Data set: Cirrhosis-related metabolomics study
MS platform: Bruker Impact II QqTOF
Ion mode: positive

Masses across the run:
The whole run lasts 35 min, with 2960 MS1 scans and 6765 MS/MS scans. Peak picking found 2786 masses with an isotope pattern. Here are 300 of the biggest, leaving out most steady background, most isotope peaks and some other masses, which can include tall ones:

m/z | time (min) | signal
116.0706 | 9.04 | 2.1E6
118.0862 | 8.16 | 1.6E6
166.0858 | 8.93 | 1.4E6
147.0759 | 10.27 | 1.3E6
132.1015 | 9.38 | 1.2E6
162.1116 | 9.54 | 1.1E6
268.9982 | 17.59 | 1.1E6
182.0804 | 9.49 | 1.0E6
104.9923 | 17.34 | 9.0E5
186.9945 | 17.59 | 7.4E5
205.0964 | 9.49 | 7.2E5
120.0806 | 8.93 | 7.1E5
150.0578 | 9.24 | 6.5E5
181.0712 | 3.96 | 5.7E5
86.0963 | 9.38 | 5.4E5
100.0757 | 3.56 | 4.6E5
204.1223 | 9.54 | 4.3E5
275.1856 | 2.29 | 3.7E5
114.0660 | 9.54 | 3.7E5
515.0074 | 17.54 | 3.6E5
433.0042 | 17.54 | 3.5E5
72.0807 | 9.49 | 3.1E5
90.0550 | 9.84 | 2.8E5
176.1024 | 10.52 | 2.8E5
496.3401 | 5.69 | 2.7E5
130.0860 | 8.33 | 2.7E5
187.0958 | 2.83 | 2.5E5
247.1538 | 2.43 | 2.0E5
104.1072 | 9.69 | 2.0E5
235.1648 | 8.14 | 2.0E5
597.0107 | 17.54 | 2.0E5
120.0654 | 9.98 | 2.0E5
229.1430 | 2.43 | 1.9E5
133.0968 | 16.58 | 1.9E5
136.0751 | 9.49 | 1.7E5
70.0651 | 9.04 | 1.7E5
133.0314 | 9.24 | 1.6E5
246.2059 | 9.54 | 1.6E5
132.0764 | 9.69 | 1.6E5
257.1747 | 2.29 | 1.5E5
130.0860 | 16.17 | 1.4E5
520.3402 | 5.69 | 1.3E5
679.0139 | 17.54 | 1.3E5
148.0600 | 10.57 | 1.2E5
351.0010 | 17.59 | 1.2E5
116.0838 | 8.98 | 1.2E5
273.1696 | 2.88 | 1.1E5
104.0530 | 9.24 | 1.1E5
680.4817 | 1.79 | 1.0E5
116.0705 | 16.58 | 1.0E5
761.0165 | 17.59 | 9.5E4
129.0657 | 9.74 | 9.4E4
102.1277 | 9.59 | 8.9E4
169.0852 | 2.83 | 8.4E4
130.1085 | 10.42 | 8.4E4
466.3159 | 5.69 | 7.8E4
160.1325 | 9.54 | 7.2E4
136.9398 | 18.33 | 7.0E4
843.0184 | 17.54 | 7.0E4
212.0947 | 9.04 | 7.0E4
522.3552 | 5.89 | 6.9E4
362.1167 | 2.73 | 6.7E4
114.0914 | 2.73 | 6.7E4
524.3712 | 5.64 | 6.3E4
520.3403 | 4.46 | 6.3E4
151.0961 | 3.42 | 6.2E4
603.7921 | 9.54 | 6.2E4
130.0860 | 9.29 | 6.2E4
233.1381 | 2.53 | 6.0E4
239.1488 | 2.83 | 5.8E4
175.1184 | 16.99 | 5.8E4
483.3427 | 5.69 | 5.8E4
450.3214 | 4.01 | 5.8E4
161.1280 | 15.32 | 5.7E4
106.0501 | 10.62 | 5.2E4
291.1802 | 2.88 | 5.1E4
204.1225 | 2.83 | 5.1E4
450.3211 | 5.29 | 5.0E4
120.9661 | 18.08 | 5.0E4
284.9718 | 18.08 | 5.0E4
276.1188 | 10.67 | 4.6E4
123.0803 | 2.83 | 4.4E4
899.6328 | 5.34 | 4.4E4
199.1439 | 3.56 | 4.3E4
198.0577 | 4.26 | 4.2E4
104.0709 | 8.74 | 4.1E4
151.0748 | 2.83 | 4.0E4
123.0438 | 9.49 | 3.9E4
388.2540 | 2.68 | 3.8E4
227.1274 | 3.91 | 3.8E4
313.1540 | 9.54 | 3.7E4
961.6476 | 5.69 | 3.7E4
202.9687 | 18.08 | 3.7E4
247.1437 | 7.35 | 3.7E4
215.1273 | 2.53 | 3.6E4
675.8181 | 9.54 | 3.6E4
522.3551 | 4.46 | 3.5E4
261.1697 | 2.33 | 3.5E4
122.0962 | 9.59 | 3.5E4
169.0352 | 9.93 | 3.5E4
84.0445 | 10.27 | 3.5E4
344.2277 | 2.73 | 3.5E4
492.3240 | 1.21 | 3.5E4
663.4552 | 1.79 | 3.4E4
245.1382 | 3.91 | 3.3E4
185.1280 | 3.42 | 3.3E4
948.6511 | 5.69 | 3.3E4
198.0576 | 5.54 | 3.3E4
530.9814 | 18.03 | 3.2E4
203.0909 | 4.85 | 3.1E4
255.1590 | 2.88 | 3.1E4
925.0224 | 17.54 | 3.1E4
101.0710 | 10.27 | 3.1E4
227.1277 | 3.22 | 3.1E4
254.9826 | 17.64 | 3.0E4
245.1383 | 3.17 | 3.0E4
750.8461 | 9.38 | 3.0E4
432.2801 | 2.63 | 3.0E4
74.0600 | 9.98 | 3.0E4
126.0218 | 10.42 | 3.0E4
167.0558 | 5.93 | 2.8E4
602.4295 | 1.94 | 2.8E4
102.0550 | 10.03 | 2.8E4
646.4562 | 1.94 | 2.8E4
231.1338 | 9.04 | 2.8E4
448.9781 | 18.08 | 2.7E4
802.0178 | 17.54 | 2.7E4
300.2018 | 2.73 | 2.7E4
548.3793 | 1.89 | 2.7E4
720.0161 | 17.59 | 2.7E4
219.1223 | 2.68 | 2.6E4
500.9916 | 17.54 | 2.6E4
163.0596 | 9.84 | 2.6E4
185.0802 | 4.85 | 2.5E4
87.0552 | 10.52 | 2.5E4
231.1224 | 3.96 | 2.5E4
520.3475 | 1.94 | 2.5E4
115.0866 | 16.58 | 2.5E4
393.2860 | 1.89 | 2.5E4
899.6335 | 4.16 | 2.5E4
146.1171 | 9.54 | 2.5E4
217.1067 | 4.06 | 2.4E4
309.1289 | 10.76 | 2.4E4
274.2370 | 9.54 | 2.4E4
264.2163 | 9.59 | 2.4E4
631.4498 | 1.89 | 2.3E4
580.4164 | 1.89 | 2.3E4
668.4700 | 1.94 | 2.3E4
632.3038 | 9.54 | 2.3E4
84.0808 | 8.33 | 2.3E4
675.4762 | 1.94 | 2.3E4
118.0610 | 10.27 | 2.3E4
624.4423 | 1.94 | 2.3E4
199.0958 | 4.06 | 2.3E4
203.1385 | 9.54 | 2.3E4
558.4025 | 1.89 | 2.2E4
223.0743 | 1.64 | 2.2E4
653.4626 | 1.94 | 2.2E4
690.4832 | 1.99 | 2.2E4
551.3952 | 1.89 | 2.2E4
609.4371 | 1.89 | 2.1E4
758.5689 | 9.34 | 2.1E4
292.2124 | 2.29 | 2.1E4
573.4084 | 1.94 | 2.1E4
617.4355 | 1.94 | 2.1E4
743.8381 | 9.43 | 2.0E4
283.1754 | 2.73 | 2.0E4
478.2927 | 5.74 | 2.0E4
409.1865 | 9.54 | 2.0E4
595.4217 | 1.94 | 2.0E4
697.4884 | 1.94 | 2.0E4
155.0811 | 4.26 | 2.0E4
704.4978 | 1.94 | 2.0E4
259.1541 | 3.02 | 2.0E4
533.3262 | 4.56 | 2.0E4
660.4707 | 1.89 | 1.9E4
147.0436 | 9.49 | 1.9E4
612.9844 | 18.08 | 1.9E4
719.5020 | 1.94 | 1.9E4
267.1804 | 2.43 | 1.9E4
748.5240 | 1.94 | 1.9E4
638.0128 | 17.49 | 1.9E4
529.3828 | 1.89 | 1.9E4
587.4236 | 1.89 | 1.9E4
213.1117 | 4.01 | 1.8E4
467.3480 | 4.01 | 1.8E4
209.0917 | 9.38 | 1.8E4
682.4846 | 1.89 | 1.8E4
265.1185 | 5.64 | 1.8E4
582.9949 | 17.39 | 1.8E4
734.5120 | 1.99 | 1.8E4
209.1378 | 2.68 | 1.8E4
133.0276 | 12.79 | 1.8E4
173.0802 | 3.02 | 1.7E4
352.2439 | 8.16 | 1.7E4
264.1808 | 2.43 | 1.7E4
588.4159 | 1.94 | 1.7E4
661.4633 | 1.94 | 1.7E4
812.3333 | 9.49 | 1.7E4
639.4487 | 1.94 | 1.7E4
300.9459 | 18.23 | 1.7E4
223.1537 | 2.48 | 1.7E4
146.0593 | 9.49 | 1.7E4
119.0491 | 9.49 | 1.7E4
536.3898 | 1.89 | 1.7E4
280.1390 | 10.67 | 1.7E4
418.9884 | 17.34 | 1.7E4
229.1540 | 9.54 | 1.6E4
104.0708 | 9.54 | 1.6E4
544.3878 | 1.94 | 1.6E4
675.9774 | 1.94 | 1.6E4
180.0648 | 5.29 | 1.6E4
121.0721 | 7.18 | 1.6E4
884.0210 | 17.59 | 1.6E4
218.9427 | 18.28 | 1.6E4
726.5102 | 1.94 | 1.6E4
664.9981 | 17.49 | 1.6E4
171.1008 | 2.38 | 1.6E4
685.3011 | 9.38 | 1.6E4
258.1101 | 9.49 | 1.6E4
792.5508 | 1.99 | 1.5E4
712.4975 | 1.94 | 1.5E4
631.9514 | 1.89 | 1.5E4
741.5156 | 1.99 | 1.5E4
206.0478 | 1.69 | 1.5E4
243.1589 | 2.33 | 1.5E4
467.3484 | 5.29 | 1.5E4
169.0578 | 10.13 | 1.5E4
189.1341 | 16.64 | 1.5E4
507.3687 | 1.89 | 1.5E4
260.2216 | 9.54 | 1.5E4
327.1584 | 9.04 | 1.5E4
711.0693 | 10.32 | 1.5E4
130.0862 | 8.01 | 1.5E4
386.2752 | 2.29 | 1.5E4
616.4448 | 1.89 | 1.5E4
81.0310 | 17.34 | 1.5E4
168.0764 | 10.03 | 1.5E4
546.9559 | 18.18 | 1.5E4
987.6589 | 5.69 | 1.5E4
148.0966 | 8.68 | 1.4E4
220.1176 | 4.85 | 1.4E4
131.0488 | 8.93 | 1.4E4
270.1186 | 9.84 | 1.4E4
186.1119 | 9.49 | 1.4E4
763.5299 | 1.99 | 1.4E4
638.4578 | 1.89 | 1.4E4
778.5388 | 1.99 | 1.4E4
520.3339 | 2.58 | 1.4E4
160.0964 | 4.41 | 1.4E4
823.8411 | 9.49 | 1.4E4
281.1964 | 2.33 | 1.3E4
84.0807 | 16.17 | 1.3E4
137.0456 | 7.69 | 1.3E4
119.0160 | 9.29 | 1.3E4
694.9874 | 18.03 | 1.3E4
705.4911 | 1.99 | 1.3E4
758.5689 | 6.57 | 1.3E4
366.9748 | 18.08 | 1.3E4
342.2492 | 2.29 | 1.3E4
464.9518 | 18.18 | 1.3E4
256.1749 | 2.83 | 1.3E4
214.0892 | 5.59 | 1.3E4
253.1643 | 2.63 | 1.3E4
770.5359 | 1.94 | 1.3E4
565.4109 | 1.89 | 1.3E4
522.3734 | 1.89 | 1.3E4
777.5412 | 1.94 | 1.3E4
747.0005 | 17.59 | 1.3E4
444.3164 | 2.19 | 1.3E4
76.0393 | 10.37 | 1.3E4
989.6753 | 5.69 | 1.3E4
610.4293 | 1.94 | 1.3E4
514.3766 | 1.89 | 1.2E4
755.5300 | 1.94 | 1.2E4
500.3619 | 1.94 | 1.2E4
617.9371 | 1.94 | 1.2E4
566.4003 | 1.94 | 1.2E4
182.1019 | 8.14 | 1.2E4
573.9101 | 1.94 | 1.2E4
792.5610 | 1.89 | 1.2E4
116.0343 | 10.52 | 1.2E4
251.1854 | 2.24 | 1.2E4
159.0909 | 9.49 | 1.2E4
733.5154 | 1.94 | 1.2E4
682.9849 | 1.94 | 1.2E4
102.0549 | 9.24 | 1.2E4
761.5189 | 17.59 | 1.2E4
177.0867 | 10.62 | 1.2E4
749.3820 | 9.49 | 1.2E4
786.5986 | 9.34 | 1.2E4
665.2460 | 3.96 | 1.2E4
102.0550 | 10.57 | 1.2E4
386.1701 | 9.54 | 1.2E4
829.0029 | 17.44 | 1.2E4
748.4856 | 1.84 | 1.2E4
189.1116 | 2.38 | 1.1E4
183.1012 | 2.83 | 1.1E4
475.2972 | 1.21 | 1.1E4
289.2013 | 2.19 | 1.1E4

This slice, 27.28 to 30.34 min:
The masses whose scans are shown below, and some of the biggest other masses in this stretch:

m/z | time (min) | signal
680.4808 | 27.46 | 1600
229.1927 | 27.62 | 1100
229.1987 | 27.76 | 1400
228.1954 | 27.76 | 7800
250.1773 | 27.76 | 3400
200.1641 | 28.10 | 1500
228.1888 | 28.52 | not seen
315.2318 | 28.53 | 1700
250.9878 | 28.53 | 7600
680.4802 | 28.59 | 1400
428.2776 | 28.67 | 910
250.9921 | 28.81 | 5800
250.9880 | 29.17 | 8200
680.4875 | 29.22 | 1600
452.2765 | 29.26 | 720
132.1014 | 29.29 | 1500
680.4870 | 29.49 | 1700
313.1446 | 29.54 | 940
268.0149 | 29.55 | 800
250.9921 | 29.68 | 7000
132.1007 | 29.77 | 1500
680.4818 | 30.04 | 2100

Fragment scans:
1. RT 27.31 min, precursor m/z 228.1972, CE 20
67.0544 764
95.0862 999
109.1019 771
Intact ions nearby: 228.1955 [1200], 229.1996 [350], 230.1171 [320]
The ion is C13H26NO2+. A better scan would help confirm this.
Fragment ions: 67.0544 C5H7+ loss of C8H19NO2; 95.0862 C7H11+ loss of C6H15NO2; 109.1019 C8H13+ loss of C5H13NO2

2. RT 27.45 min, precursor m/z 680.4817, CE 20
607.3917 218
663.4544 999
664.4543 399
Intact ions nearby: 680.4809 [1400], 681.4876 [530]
Best ion formula, uncertain: C42H67NO4P+.
Fragment ions: 607.3917 C38H56O4P+ loss of C4H11N; 663.4544 C42H64O4P+ loss of NH3; 664.4543 C41H63NO4P+ loss of CH4

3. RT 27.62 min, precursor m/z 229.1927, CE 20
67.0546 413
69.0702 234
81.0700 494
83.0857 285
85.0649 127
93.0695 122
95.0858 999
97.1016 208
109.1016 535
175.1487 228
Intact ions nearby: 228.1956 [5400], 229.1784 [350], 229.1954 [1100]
The ion is C17H25+.
Fragment ions: 67.0546 C5H7+ loss of C12H18; 69.0702 C5H9+ loss of C12H16; 81.0700 C6H9+ loss of C11H16; 83.0857 C6H11+ loss of C11H14; 93.0695 C7H9+ loss of C10H16; 95.0858 C7H11+ loss of C10H14; 97.1016 C7H13+ loss of C10H12; 109.1016 C8H13+ loss of C9H12; 175.1487 C13H19+ loss of C4H6

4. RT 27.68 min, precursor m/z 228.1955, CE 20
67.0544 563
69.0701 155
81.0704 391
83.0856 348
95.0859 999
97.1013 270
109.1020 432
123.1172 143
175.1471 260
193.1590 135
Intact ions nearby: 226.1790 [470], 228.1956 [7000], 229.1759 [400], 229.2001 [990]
The ion is C13H26NO2+.
Fragment ions: 67.0544 C5H7+ loss of C8H19NO2; 69.0701 C5H9+ loss of C8H17NO2; 81.0704 C6H9+ loss of C7H17NO2; 83.0856 C6H11+ loss of C7H15NO2; 95.0859 C7H11+ loss of C6H15NO2; 97.1013 C7H13+ loss of C6H13NO2; 109.1020 C8H13+ loss of C5H13NO2; 123.1172 C9H15+ loss of C4H11NO2; 175.1471 C13H19+ loss of 2 H2O + NH3; 193.1590 C13H21O+ loss of H2O + NH3

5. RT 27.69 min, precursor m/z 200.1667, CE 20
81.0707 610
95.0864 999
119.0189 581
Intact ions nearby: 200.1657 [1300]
The ion is C11H22NO2+. A better scan would help confirm this.
Fragment ions: 81.0707 C6H9+ loss of C5H13NO2; 95.0864 C7H11+ loss of C4H11NO2

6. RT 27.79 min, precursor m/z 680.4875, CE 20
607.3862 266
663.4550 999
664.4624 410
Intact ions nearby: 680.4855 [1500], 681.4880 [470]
[M+NH4]+ of C42H63O4P; best candidate, uncertain: Tris(2,4-di-tert-butylphenyl)phosphate, CC(C)(C)c1ccc(OP(=O)(Oc2ccc(C(C)(C)C)cc2C(C)(C)C)Oc2ccc(C(C)(C)C)cc2C(C)(C)C)c(C(C)(C)C)c1.
Fragment ions: 607.3862 C38H56O4P+ loss of C4H11N; 663.4550 C42H64O4P+ loss of NH3
Ranked candidates for C42H63O4P [M+NH4]+: Tris(2,4-di-tert-butylphenyl)phosphate, CC(C)(C)c1ccc(OP(=O)(Oc2ccc(C(C)(C)C)cc2C(C)(C)C)Oc2ccc(C(C)(C)C)cc2C(C)(C)C)c(C(C)(C)C)c1 0.51; none of these 0.49

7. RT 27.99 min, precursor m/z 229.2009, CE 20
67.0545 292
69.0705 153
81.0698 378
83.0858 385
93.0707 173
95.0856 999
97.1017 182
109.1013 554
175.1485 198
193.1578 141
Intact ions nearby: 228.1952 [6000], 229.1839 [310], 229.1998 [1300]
Best ion formula, uncertain: C13H26NO2+. What was isolated is the M+1 isotope of that ion.

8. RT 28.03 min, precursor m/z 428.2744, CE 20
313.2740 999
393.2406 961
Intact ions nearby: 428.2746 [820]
The ion is C19H43NO7P+. A better scan would help confirm this.

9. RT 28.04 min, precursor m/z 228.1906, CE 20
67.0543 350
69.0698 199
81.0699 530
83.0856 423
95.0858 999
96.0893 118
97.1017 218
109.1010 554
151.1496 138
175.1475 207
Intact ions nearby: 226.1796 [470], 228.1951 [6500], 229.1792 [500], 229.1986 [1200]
No confident match or formula.

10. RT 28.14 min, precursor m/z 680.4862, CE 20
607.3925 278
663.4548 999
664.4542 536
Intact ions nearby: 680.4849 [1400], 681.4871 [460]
Best ion formula, uncertain: C42H67NO4P+.
Fragment ions: 607.3925 C38H56O4P+ loss of C4H11N; 663.4548 C42H64O4P+ loss of NH3; 664.4542 C41H63NO4P+ loss of CH4

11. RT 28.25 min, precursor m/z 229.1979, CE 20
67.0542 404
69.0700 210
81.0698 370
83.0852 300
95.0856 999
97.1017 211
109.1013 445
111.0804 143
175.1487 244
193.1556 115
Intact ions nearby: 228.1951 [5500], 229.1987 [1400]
The ion is C13H26NO2+. What was isolated is the M+1 isotope of that ion.

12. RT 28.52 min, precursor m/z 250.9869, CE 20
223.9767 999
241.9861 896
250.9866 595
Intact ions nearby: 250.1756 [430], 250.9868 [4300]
Likely inorganic or metal-containing ion.

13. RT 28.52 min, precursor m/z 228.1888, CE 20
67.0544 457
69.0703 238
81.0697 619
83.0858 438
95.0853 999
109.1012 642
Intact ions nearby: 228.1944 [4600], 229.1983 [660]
Unassigned.

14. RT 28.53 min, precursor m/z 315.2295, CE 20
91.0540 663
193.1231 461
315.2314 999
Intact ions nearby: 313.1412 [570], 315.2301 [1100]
Best ion formula, uncertain: C21H31O2+.
Fragment ions: 91.0540 C7H7+; 193.1231 C12H17O2+ loss of C9H14; 315.2314 C21H31O2+ (precursor)

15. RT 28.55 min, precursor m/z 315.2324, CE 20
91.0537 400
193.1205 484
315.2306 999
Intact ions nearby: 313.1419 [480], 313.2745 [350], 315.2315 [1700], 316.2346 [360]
Best ion formula, uncertain: C21H31O2+.
Fragment ions: 91.0537 C7H7+; 193.1205 C12H17O2+ loss of C9H14; 315.2306 C21H31O2+ (precursor)

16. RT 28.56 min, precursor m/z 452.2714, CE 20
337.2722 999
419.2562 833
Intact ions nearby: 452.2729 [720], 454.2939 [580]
Best ion formula, uncertain: C21H43NO7P+. A better scan would help confirm this.

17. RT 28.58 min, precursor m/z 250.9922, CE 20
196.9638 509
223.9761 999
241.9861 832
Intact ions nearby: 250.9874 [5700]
Likely inorganic or metal-containing ion. A better scan would help confirm this.

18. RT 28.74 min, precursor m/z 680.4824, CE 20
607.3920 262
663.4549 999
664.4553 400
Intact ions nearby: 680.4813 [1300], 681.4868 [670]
Best ion formula, uncertain: C42H67NO4P+.
Fragment ions: 607.3920 C38H56O4P+ loss of C4H11N; 663.4549 C42H64O4P+ loss of NH3

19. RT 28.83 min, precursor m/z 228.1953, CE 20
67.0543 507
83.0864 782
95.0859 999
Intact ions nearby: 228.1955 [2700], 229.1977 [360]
The ion is C13H26NO2+.
Fragment ions: 67.0543 C5H7+ loss of C8H19NO2; 83.0864 C6H11+ loss of C7H15NO2; 95.0859 C7H11+ loss of C6H15NO2

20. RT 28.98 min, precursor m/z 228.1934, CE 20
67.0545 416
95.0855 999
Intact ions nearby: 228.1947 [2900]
The ion is C13H26NO2+.
Fragment ions: 67.0545 C5H7+ loss of C8H19NO2; 95.0855 C7H11+ loss of C6H15NO2

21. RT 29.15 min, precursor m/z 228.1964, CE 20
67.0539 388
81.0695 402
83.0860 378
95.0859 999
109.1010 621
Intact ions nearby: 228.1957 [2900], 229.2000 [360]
The ion is C13H26NO2+. A better scan would help confirm this.
Fragment ions: 67.0539 C5H7+ loss of C8H19NO2; 81.0695 C6H9+ loss of C7H17NO2; 83.0860 C6H11+ loss of C7H15NO2; 95.0859 C7H11+ loss of C6H15NO2; 109.1010 C8H13+ loss of C5H13NO2

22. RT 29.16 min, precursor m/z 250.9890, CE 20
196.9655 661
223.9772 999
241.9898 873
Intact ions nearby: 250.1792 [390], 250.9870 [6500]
Likely inorganic or metal-containing ion.

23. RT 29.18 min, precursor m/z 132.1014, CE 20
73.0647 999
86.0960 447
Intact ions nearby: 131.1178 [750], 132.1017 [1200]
Likely formula C6H13NO2 ([M+H]+, ion C6H14NO2+).
Fragment ions: 73.0647 C4H9O+ loss of C2H5NO; 86.0960 C5H12N+ loss of CH2O2

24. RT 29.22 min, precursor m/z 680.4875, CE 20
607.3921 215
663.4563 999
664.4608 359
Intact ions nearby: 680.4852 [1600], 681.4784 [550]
[M+NH4]+ of C42H63O4P; best candidate, uncertain: Tris(2,4-di-tert-butylphenyl)phosphate, CC(C)(C)c1ccc(OP(=O)(Oc2ccc(C(C)(C)C)cc2C(C)(C)C)Oc2ccc(C(C)(C)C)cc2C(C)(C)C)c(C(C)(C)C)c1.
Fragment ions: 607.3921 C38H56O4P+ loss of C4H11N; 663.4563 C42H64O4P+ loss of NH3
Ranked candidates for C42H63O4P [M+NH4]+: Tris(2,4-di-tert-butylphenyl)phosphate, CC(C)(C)c1ccc(OP(=O)(Oc2ccc(C(C)(C)C)cc2C(C)(C)C)Oc2ccc(C(C)(C)C)cc2C(C)(C)C)c(C(C)(C)C)c1 0.51; none of these 0.49

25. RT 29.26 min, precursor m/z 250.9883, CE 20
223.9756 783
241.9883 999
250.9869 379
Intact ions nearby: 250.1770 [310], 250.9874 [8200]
Likely inorganic or metal-containing ion.

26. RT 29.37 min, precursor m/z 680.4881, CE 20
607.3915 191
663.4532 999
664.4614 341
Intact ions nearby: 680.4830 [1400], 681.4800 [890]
[M+NH4]+ of C42H63O4P; best candidate, uncertain: Tris(2,4-di-tert-butylphenyl)phosphate, CC(C)(C)c1ccc(OP(=O)(Oc2ccc(C(C)(C)C)cc2C(C)(C)C)Oc2ccc(C(C)(C)C)cc2C(C)(C)C)c(C(C)(C)C)c1.
Fragment ions: 607.3915 C38H56O4P+ loss of C4H11N; 663.4532 C42H64O4P+ loss of NH3
Ranked candidates for C42H63O4P [M+NH4]+: Tris(2,4-di-tert-butylphenyl)phosphate, CC(C)(C)c1ccc(OP(=O)(Oc2ccc(C(C)(C)C)cc2C(C)(C)C)Oc2ccc(C(C)(C)C)cc2C(C)(C)C)c(C(C)(C)C)c1 0.51; none of these 0.49

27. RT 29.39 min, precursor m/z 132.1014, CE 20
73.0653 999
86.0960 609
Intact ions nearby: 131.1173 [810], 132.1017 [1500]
Likely formula C6H13NO2 ([M+H]+, ion C6H14NO2+).
Fragment ions: 73.0653 C4H9O+ loss of C2H5NO; 86.0960 C5H12N+ loss of CH2O2

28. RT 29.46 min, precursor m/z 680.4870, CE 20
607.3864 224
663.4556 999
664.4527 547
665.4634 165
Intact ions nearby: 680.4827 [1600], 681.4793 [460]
Best ion formula, uncertain: C42H67NO4P+.
Fragment ions: 607.3864 C38H56O4P+ loss of C4H11N; 663.4556 C42H64O4P+ loss of NH3; 664.4527 C41H63NO4P+ loss of CH4

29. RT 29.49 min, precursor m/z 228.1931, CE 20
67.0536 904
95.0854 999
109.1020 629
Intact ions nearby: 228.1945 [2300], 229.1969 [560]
The ion is C13H26NO2+. A better scan would help confirm this.
Fragment ions: 67.0536 C5H7+ loss of C8H19NO2; 95.0854 C7H11+ loss of C6H15NO2; 109.1020 C8H13+ loss of C5H13NO2

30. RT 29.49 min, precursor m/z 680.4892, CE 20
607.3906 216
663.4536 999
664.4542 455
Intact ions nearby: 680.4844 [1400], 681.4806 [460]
Best ion formula, uncertain: C42H67NO4P+.
Fragment ions: 607.3906 C38H56O4P+ loss of C4H11N; 663.4536 C42H64O4P+ loss of NH3

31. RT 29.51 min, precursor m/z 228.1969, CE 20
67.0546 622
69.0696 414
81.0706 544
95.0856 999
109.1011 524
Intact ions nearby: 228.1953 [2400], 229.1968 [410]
The ion is C13H26NO2+. A better scan would help confirm this.
Fragment ions: 67.0546 C5H7+ loss of C8H19NO2; 69.0696 C5H9+ loss of C8H17NO2; 81.0706 C6H9+ loss of C7H17NO2; 95.0856 C7H11+ loss of C6H15NO2; 109.1011 C8H13+ loss of C5H13NO2

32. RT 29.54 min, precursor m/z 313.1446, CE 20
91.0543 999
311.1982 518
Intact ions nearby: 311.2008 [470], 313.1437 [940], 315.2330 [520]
Best ion formula, uncertain: C20H17N4+.
Fragment ions: 91.0543 C7H7+
Ranked candidates for C20H16N4 [M+H]+: N-benzyl-2-pyridin-3-ylquinazolin-4-amine, c1ccc(CNc2nc(-c3cccnc3)nc3ccccc23)cc1 0.19; Cc1cc(NCc2ccccc2)n2c(nc3ccccc32)c1C#N 0.03; none of these 0.78

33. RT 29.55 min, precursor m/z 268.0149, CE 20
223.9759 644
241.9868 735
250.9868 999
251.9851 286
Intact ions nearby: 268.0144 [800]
Likely inorganic or metal-containing ion.

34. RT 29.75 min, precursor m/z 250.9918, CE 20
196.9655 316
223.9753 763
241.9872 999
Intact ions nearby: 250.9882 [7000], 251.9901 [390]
Likely inorganic or metal-containing ion. A better scan would help confirm this.

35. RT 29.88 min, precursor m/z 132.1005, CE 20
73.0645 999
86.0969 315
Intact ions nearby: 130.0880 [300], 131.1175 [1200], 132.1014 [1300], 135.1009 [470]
Likely formula C6H13NO2 ([M+H]+, ion C6H14NO2+).
Fragment ions: 73.0645 C4H9O+ loss of C2H5NO; 86.0969 C5H12N+ loss of CH2O2

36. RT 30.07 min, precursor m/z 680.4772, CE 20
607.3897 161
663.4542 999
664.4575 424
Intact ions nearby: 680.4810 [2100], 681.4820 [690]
Best ion formula, uncertain: C42H67NO4P+. This spectrum alone may not be enough to confirm it.
Fragment ions: 607.3897 C38H56O4P+ loss of C4H11N; 663.4542 C42H64O4P+ loss of NH3
Ranked candidates for C42H63O4P [M+NH4]+: Tris(2,4-di-tert-butylphenyl)phosphate, CC(C)(C)c1ccc(OP(=O)(Oc2ccc(C(C)(C)C)cc2C(C)(C)C)Oc2ccc(C(C)(C)C)cc2C(C)(C)C)c(C(C)(C)C)c1 0.29; none of these 0.71

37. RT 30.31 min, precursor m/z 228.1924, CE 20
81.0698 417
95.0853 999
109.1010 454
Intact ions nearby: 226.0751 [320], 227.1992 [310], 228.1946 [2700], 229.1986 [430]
The ion is C13H26NO2+.
Fragment ions: 81.0698 C6H9+ loss of C7H17NO2; 95.0853 C7H11+ loss of C6H15NO2; 109.1010 C8H13+ loss of C5H13NO2

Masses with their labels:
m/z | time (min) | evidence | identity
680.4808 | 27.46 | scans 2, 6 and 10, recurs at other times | tentatively Tris(2,4-di-tert-butylphenyl)phosphate, C42H63O4P [M+NH4]+, usually a lab contaminant (perhaps background, or a peak's tail)
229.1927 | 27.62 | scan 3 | C17H25+
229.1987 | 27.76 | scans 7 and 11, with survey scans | probably an isotope peak of 228.1954
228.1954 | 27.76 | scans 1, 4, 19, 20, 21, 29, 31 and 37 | probably C13H26NO2+
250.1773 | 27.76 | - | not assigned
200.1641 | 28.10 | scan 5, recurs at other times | probably C11H22NO2+ (perhaps background, or a peak's tail)
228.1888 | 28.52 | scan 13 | not assigned
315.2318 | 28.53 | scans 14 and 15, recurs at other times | tentatively C21H31O2+ (perhaps background, or a peak's tail)
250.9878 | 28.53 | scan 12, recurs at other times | probably an inorganic or metal-containing ion (perhaps background, or a peak's tail)
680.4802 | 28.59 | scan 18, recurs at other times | tentatively C42H67NO4P+ (perhaps background, or a peak's tail)
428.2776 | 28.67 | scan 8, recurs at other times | probably C19H43NO7P+ (perhaps background, or a peak's tail)
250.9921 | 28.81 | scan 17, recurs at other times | probably an inorganic or metal-containing ion (perhaps background, or a peak's tail)
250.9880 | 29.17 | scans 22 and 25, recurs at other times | probably an inorganic or metal-containing ion (perhaps background, or a peak's tail)
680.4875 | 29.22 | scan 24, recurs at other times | tentatively Tris(2,4-di-tert-butylphenyl)phosphate, C42H63O4P [M+NH4]+, usually a lab contaminant (perhaps background, or a peak's tail)
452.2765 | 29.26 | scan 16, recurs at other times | tentatively C21H43NO7P+ (perhaps background, or a peak's tail)
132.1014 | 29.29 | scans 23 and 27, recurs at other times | probably C6H13NO2 [M+H]+ (perhaps background, or a peak's tail)
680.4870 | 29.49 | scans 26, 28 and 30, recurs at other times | tentatively Tris(2,4-di-tert-butylphenyl)phosphate, C42H63O4P [M+NH4]+, usually a lab contaminant (perhaps background, or a peak's tail)
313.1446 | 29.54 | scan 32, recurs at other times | tentatively C20H17N4+ (perhaps background, or a peak's tail)
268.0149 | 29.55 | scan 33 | probably an inorganic or metal-containing ion
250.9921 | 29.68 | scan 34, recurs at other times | probably an inorganic or metal-containing ion (perhaps background, or a peak's tail)
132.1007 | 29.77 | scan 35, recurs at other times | probably C6H13NO2 [M+H]+ (perhaps background, or a peak's tail)
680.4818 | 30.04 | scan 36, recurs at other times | tentatively C42H67NO4P+ (perhaps background, or a peak's tail)